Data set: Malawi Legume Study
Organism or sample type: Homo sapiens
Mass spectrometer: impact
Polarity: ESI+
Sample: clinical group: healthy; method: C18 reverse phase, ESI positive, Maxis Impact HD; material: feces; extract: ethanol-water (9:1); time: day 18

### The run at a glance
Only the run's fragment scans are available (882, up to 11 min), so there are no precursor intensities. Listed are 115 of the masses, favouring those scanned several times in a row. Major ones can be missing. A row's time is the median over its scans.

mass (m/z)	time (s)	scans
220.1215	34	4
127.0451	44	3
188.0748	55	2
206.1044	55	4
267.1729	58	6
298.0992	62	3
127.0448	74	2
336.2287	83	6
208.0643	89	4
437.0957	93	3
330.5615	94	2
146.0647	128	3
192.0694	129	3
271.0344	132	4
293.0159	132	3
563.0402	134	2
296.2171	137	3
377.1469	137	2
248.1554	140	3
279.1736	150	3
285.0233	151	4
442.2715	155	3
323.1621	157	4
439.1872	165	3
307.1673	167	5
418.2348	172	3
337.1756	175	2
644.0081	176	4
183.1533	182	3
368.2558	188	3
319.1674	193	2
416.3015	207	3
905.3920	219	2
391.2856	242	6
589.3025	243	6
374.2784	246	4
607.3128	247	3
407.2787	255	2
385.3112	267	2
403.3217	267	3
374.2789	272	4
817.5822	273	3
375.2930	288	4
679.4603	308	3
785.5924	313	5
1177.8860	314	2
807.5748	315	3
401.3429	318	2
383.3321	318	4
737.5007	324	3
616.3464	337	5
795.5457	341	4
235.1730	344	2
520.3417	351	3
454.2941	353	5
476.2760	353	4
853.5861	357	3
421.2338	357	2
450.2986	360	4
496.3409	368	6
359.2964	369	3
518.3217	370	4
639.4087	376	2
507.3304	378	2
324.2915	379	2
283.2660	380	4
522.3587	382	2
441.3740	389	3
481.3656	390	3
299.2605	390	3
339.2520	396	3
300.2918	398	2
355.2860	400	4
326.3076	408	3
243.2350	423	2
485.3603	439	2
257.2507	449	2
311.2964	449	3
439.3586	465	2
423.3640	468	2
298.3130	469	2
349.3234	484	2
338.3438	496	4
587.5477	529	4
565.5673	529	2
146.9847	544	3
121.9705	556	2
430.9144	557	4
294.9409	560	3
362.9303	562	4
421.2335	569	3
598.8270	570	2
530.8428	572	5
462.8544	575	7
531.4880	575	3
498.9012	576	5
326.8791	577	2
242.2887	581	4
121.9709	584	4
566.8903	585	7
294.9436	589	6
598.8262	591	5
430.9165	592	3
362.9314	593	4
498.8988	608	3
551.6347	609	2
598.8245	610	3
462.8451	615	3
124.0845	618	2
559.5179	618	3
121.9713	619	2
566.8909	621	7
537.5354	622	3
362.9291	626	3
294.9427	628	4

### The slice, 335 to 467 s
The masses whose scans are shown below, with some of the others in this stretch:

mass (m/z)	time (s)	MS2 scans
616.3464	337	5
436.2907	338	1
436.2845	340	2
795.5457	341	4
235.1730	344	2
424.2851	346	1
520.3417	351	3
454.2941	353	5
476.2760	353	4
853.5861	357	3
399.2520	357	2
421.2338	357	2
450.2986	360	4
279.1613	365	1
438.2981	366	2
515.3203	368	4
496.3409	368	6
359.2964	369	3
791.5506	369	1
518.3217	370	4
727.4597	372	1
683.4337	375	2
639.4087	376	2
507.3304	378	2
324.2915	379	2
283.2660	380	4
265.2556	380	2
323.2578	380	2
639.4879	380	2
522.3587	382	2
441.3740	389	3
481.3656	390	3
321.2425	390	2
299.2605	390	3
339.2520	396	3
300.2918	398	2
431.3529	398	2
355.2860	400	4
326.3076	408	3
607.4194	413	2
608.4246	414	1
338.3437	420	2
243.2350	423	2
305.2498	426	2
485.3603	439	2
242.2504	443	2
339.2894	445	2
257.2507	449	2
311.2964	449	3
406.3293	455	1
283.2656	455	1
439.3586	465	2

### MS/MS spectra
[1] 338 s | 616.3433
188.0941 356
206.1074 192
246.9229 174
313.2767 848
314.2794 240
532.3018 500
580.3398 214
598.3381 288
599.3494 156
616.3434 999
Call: Tentative composition C27H55NO12P+. This scan alone may not settle the call.

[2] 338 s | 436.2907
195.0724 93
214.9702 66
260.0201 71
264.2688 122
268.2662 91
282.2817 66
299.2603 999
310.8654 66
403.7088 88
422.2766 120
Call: Formula candidates: C21H42NO8+, score 0.16.

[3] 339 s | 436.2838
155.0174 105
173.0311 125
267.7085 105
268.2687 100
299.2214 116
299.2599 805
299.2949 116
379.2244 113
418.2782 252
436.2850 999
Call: Tentative composition C21H43NO6P+. This scan alone may not settle the call.

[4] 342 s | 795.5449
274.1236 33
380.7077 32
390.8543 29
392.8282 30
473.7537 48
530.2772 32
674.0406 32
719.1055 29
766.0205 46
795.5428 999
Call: Tentative composition C39H80NaO14+. Another ion of the same compound would help confirm this.

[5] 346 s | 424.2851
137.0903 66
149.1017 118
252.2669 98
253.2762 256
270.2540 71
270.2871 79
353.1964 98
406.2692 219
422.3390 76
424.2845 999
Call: Tentative composition C20H43NO6P+. This scan alone may not settle the call.

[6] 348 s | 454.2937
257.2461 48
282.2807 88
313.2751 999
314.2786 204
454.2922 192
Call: lysophosphatidylethanolamine; LPE 16:0; C21H44NO7P; [M+H]+.
Fragment ions:
  454.2922 C21H45NO7P+ (precursor)
  313.2751 C19H37O3+
  282.2807 C18H36NO+
  257.2461 C16H33O2+

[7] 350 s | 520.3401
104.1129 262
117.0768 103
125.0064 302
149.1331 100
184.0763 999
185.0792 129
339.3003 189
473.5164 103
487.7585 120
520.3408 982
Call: Tentatively the lipid LPC 18:2 (C26H50NO7P, [M+H]+).

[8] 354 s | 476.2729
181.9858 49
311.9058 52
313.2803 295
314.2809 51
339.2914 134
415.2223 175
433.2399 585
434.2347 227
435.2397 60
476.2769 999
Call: Comes out with scan 6, and together they fit one molecule, C21H44NO7P, as [M+H]+ there and [M+Na]+ here. That would make the ion C21H44NNaO7P+.

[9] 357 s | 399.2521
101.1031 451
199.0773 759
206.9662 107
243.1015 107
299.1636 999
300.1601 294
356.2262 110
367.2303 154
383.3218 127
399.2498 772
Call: Tentatively Tri(butoxyethyl)phosphate, CCCCOC(C)OP(=O)(OC(C)OCCCC)OC(C)OCCCC or a related isomer (C18H39O7P, [M+H]+).

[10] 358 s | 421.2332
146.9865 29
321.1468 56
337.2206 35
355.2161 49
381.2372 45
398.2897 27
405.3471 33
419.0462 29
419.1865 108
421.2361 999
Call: Appears at about the same time as scan 9, and together they fit one molecule, C18H39O7P, as [M+H]+ there and [M+Na]+ here. That would make the ion C18H39NaO7P+.

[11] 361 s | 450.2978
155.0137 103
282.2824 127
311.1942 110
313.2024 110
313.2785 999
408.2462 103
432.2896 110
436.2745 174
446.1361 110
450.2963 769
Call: Tentative composition C22H45NO6P+. This scan alone may not settle the call. Some main peaks are unassigned, so the spectrum may be mixed.

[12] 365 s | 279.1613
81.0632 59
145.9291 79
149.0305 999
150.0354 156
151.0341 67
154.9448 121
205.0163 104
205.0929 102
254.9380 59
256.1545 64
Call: Composition C16H23O4+; not identified further. This scan alone may not settle the call. Some main peaks are unassigned, so the spectrum may be mixed.

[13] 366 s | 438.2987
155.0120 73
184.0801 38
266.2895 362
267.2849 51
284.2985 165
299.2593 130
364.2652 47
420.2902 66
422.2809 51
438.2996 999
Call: Composition C21H45NO6P+; not identified further.

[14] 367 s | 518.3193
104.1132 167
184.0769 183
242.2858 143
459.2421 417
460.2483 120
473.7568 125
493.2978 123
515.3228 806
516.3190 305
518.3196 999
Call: Composition C24H50NNaO7P+; not identified further. This scan alone may not settle the call. Some main peaks are unassigned, so the spectrum may be mixed.

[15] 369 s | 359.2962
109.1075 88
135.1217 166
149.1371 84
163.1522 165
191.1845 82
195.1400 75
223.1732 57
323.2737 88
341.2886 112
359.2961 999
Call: Tentative composition C24H39O2+.

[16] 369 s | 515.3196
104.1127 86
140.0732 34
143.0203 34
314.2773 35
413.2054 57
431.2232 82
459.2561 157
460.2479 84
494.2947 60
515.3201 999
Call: Mass differences fit C4H8 to 459.2561.

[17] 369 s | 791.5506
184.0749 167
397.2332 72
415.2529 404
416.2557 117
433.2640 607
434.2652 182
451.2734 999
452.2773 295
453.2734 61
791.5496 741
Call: Tentative composition C44H81NaO8P+. Another ion of the same compound would help confirm this.

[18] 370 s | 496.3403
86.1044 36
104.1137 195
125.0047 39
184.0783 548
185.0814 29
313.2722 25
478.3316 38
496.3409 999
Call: Composition C24H51NO7P+; not identified further. This scan alone may not settle the call.

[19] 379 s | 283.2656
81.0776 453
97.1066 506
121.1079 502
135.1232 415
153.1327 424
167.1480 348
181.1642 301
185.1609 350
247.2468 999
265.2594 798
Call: Tentative composition C18H35O2+. Some main peaks are unassigned, so the spectrum may be mixed.

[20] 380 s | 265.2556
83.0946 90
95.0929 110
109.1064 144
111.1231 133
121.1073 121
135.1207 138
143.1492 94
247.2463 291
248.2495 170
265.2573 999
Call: Mass differences fit H2O to 247.2463.

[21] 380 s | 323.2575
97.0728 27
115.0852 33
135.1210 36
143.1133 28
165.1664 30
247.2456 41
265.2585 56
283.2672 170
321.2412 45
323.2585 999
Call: Tentative composition C20H35O3+. This scan alone may not settle the call.

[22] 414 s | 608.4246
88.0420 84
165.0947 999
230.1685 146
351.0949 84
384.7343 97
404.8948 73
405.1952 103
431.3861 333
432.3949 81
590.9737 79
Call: Tentative composition C35H59O8+. What was isolated is the M+1 isotope of that ion.

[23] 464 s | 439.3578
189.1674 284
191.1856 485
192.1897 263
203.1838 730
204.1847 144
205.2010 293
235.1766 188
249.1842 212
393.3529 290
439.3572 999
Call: Composition C30H47O2+; not identified further. Some main peaks are unassigned, so the spectrum may be mixed.

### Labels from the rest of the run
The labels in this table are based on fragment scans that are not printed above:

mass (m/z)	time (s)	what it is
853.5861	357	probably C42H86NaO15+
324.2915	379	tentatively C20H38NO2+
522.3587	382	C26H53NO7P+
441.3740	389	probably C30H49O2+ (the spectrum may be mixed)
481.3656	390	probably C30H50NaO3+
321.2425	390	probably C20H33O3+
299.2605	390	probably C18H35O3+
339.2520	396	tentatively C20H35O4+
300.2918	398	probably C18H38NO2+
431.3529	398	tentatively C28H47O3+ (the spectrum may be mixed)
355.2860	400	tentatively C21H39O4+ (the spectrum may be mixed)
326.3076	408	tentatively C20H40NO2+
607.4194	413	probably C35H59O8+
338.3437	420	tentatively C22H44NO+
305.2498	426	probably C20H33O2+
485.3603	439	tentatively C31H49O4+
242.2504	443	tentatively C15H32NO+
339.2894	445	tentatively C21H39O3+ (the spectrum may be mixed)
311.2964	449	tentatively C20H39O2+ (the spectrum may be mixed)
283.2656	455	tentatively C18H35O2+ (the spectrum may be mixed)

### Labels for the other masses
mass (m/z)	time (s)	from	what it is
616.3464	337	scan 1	tentatively C27H55NO12P+
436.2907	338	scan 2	not assigned
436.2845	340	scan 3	tentatively C21H43NO6P+
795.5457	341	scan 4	tentatively C39H80NaO14+
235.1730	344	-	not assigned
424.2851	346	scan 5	tentatively C20H43NO6P+
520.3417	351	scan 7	tentatively LPC 18:2, C26H50NO7P [M+H]+
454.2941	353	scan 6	LPE 16:0, C21H44NO7P [M+H]+
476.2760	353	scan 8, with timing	probably [M+Na]+ of the molecule that gives 454.2941 (LPE 16:0)
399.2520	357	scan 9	tentatively Tri(butoxyethyl)phosphate or an isomer, C18H39O7P [M+H]+, usually a lab contaminant
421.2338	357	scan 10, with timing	probably [M+Na]+ of the molecule that gives 399.2520 (tentatively Tri(butoxyethyl)phosphate or an isomer), usually a lab contaminant
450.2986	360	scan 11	tentatively C22H45NO6P+ (the spectrum may be mixed)
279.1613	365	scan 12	probably C16H23O4+ (the spectrum may be mixed)
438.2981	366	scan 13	probably C21H45NO6P+
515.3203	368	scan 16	not assigned
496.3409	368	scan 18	probably C24H51NO7P+
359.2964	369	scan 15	tentatively C24H39O2+
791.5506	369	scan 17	tentatively C44H81NaO8P+
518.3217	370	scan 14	probably C24H50NNaO7P+ (the spectrum may be mixed)
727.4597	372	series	probably a PEG-type polymer or detergent, in a series with steps of C2H4O
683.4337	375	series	probably a PEG-type polymer or detergent, in a series with steps of C2H4O
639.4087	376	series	probably a PEG-type polymer or detergent, in a series with steps of C2H4O
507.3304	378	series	probably a PEG-type polymer or detergent, in a series with steps of C2H4O
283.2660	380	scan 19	tentatively C18H35O2+ (the spectrum may be mixed)
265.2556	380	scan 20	not assigned
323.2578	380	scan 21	tentatively C20H35O3+
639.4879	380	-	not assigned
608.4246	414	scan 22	perhaps an isotope peak of C35H59O8+
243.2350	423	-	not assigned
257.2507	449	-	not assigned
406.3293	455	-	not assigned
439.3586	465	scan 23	probably C30H47O2+ (the spectrum may be mixed)

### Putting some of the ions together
- At 353 s, 2 masses probably come from one molecule, LPE 16:0 (C21H44NO7P): 454.2941 [M+H]+ and 476.2760 [M+Na]+.
- At 357 s, 2 masses probably come from one molecule, tentatively Tri(butoxyethyl)phosphate or an isomer (C18H39O7P), usually a lab contaminant: 399.2520 [M+H]+ and 421.2338 [M+Na]+.